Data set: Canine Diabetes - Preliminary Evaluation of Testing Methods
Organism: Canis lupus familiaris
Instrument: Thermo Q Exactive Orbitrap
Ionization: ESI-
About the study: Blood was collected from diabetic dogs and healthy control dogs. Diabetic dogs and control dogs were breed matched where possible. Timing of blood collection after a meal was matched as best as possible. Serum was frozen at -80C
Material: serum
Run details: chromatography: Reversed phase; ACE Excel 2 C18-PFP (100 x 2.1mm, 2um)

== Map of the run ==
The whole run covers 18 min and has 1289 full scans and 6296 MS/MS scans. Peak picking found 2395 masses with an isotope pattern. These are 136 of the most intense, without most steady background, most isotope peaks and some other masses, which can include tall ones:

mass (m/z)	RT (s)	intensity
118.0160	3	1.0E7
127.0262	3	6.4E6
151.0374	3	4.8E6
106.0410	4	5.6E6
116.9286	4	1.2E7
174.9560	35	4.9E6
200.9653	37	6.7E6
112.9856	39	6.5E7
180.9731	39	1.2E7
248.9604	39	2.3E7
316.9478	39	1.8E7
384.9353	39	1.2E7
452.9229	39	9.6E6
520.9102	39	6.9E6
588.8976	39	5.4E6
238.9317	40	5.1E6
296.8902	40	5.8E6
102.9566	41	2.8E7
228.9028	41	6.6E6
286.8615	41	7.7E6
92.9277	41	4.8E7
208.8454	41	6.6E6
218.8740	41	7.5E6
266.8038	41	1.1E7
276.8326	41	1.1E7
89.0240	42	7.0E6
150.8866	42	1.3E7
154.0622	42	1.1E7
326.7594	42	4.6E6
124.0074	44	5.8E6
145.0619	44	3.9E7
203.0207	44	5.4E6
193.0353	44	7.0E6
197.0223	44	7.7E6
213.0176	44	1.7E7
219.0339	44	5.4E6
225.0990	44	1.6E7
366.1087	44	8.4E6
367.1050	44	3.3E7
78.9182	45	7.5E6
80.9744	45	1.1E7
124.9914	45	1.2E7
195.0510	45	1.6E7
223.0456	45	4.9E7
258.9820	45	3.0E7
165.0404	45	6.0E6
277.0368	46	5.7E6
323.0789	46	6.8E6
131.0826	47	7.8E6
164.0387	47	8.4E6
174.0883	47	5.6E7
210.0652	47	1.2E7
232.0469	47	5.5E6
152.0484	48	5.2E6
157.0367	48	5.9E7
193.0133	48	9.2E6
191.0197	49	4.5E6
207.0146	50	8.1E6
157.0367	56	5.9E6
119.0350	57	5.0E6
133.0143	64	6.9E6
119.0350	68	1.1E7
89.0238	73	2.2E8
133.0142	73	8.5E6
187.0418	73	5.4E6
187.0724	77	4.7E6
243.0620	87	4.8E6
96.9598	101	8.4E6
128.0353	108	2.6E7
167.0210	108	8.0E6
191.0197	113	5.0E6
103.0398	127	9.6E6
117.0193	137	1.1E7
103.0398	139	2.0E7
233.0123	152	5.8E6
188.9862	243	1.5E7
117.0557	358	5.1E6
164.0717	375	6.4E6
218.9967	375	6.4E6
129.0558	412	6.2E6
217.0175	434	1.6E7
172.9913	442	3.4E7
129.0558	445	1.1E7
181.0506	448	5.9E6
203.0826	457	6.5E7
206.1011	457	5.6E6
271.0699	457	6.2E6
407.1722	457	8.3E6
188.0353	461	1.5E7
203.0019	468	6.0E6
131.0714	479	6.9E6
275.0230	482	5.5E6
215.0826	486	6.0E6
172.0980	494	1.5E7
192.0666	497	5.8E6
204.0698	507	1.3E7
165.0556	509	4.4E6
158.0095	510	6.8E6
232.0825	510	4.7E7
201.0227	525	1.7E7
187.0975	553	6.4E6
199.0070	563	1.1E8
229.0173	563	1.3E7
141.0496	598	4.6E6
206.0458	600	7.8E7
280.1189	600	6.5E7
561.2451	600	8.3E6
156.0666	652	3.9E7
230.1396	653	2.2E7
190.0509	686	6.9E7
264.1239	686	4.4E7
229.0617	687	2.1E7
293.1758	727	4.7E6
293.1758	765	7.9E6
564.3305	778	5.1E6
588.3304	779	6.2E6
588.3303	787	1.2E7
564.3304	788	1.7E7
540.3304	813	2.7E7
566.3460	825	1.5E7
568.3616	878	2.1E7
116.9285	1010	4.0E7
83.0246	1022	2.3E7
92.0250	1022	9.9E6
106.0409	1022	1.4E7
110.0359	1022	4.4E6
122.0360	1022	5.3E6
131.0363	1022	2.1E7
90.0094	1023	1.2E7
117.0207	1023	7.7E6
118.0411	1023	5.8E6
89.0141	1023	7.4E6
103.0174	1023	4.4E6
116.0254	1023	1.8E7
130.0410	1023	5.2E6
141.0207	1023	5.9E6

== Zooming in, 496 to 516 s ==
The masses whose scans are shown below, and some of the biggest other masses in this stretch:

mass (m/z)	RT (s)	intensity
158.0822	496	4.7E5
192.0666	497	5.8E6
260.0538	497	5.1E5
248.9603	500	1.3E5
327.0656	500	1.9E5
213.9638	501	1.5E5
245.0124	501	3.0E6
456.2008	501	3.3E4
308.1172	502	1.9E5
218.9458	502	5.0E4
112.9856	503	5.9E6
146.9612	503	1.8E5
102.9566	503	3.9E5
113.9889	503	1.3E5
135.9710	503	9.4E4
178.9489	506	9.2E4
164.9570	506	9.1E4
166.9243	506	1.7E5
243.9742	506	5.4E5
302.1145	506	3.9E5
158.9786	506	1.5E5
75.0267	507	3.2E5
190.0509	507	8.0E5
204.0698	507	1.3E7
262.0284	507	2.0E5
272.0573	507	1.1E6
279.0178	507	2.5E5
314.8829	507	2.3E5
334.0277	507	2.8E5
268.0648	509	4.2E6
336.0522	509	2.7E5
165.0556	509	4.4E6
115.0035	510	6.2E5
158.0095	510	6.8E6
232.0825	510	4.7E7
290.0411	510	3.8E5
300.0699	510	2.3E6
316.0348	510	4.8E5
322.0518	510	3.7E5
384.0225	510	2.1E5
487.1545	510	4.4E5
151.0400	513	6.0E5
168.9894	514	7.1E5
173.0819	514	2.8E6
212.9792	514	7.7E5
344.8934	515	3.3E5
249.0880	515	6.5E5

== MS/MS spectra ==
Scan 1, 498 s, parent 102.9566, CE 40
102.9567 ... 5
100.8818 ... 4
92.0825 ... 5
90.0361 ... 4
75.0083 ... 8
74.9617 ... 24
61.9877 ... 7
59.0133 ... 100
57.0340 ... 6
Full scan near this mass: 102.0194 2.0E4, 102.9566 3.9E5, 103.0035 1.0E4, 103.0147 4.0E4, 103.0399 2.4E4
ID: Mass differences fit CO to 74.9617. Formula: undetermined. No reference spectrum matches.

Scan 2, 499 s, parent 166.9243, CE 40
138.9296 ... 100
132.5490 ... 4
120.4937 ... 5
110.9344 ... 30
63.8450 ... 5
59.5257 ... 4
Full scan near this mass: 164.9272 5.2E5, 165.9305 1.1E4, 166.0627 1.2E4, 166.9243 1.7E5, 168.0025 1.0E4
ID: Likely inorganic or metal-containing ion. A better scan would help confirm this.

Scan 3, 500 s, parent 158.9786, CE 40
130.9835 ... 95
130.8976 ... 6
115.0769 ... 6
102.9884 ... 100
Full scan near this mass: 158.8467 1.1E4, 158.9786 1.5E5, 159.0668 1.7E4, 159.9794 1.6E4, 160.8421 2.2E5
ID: Reads as magnesium adduct ion (MgC3H3O6-). A better scan would help confirm this.

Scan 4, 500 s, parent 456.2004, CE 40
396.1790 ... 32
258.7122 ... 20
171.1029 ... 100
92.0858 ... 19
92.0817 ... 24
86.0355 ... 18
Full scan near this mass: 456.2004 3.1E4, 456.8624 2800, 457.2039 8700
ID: Mass differences fit C2H4O2 to 396.1790. Candidate ion formulas, none certain: C18H35NO10P- 0.24. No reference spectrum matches.

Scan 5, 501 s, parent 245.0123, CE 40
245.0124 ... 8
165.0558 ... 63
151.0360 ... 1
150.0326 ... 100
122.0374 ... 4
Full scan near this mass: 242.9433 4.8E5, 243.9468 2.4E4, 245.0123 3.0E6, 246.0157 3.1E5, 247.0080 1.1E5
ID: Likely formula C9H10O6S ([M-H]-, ion C9H9O6S-).
Candidates for C9H10O6S [M-H]-, with the chance of each:
  COc1cc(C(C)=O)ccc1OS(=O)(=O)O (in silico) (0.13)
  Paeonol sulfate, COc1ccc(C(C)=O)c(OS(=O)(=O)O)c1 (0.05)
  none of these (0.82)
Fragment ions:
  150.0326 = C8H6O3-•
  165.0558 = C9H9O3- (SO3 lost)
  245.0124 = precursor

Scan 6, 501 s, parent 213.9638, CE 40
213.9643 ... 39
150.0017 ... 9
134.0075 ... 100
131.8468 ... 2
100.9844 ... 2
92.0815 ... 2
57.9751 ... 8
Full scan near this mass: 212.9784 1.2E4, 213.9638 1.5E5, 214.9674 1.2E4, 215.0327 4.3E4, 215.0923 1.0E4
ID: Likely formula C7H5NO3S2 ([M-H]-, ion C7H4NO3S2-). Likely class: Benzothiazoles.
Candidates for C7H5NO3S2 [M-H]-, with the chance of each:
  2-Benzothiazolesulfonic acid, O=S(=O)(O)c1nc2ccccc2s1 (0.50)
  none of these (0.50)
Fragment ions:
  57.9751 = CNS-
  134.0075 = C7H4NS- (SO3 lost)
  150.0017 = C7H4NOS- (O2S lost)
  213.9643 = precursor

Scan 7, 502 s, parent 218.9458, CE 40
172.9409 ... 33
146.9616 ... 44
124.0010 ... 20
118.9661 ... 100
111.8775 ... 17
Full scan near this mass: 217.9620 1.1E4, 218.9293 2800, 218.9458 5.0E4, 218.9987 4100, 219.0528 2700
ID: Likely inorganic or metal-containing ion.

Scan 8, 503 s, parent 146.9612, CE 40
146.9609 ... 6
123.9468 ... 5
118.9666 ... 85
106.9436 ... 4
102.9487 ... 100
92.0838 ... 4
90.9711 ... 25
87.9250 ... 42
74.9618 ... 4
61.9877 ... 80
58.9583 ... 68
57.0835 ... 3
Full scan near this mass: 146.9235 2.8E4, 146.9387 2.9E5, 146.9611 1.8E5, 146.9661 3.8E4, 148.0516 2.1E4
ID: Likely inorganic or metal-containing ion. The spectrum may be mixed.

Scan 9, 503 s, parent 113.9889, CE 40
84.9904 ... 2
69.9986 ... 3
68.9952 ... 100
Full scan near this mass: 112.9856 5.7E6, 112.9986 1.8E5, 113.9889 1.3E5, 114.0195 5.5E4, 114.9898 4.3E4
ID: Likely Trifluoroacetic acid, O=C(O)C(F)(F)F (C2HF3O2, [M-H]-). Likely class: Carboxylic acids and derivatives. The selected precursor is its M+1 isotope peak.

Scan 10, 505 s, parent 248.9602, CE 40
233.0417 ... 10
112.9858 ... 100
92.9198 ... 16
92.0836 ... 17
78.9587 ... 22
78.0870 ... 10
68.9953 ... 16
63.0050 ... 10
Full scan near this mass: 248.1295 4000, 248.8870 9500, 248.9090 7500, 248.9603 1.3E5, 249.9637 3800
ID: Likely inorganic or metal-containing ion.

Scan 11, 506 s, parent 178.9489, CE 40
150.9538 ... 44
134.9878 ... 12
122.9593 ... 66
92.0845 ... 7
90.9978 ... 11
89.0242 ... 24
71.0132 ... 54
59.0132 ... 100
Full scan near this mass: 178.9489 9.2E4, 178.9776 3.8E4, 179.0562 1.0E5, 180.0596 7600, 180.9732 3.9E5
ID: Mass differences fit CO to 150.9538. Formula: undetermined. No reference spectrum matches. The spectrum may be mixed.

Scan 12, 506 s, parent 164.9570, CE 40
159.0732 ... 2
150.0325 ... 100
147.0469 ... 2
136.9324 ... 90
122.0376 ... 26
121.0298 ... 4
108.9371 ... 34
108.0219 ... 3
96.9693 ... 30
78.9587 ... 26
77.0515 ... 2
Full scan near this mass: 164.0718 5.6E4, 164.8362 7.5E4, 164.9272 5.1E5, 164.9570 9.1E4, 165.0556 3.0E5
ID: Likely inorganic or metal-containing ion. The spectrum may be mixed.

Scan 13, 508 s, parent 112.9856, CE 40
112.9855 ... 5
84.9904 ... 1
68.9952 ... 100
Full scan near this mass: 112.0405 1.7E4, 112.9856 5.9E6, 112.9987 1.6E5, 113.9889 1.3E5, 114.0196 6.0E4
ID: Likely Trifluoroacetic acid, O=C(O)C(F)(F)F (C2HF3O2, [M-H]-). Likely class: Carboxylic acids and derivatives.
Candidates for C2HF3O2 [M-H]-, with the chance of each:
  Trifluoroacetic acid, O=C(O)C(F)(F)F (0.81)
  none of these (0.19)
Fragment ions:
  68.9952 = CF3- (CO2 lost)
  112.9855 = precursor

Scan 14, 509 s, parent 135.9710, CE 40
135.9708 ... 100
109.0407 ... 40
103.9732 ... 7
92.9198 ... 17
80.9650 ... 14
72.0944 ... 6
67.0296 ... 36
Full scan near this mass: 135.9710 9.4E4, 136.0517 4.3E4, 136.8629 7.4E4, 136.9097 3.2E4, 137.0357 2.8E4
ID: Likely formula C2H3NO4S ([M-H]-, ion C2H2NO4S-).

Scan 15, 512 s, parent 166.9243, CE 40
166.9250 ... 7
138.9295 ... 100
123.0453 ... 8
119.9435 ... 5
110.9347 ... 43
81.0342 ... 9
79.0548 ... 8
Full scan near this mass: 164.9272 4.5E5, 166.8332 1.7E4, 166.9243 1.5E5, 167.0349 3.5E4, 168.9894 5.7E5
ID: Likely inorganic or metal-containing ion.

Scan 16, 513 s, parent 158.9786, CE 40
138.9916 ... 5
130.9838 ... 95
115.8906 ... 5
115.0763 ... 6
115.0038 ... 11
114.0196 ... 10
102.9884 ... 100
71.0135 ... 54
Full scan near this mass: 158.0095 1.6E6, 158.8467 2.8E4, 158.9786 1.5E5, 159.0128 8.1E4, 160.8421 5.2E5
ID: Reads as magnesium adduct ion (MgC3H3O6-). A better scan would help confirm this.

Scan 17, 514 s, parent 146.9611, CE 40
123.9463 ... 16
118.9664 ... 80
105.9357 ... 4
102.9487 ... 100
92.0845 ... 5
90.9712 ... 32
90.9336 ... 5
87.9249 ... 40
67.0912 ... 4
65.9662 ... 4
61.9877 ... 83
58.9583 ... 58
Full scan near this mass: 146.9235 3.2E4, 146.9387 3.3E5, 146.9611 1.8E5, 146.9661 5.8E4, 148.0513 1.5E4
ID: Likely inorganic or metal-containing ion. The spectrum may be mixed.

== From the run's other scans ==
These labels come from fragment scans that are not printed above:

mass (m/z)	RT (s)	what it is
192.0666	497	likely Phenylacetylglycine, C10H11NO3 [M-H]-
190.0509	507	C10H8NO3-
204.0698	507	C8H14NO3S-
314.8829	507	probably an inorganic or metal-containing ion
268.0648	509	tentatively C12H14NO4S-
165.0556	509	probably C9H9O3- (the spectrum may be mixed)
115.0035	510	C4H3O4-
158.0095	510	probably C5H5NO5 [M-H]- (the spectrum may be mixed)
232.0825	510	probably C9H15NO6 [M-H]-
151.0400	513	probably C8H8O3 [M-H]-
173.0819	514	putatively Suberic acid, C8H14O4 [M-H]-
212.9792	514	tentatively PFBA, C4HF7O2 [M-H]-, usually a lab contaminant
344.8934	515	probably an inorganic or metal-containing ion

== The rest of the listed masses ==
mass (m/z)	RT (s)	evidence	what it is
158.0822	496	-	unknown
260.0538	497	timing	probably [M-H+HCOONa]- of the molecule that gives 192.0666 (likely Phenylacetylglycine)
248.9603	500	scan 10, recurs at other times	probably an inorganic or metal-containing ion (perhaps background, or a peak's tail)
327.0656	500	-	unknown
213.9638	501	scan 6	probably C7H5NO3S2 [M-H]-
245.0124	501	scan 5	probably C9H10O6S [M-H]-
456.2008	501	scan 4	unknown
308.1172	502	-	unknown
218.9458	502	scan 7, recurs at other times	probably an inorganic or metal-containing ion (perhaps background, or a peak's tail)
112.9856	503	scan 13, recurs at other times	likely Trifluoroacetic acid, C2HF3O2 [M-H]-, usually a lab contaminant (perhaps background, or a peak's tail)
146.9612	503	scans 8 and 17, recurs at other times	probably an inorganic or metal-containing ion (perhaps background, or a peak's tail)
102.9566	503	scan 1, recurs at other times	unknown (perhaps background, or a peak's tail)
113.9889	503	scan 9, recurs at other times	perhaps an isotope peak of C2F3O2- (perhaps background, or a peak's tail)
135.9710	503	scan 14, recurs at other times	probably C2H3NO4S [M-H]- (perhaps background, or a peak's tail)
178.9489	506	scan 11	unknown
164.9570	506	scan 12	probably an inorganic or metal-containing ion
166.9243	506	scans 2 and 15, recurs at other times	probably an inorganic or metal-containing ion (perhaps background, or a peak's tail)
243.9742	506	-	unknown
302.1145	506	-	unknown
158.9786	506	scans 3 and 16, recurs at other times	probably a magnesium adduct ion (perhaps background, or a peak's tail)
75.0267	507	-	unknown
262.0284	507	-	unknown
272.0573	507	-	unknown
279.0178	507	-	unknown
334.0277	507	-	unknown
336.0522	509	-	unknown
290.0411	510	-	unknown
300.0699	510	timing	probably [M-H+HCOONa]- of the molecule that gives 232.0825 (C9H15NO6)
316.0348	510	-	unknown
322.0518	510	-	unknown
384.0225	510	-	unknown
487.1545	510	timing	probably [2M+Na-2H]- of the molecule that gives 232.0825 (C9H15NO6)
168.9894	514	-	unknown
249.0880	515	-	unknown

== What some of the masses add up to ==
- At 497 s, 2 masses probably come from one molecule, likely Phenylacetylglycine (C10H11NO3): 192.0666 [M-H]- and 260.0538 [M-H+HCOONa]-.
- At 510 s, 3 masses probably come from one molecule, C9H15NO6: 232.0825 [M-H]-, 300.0699 [M-H+HCOONa]- and 487.1545 [2M+Na-2H]-.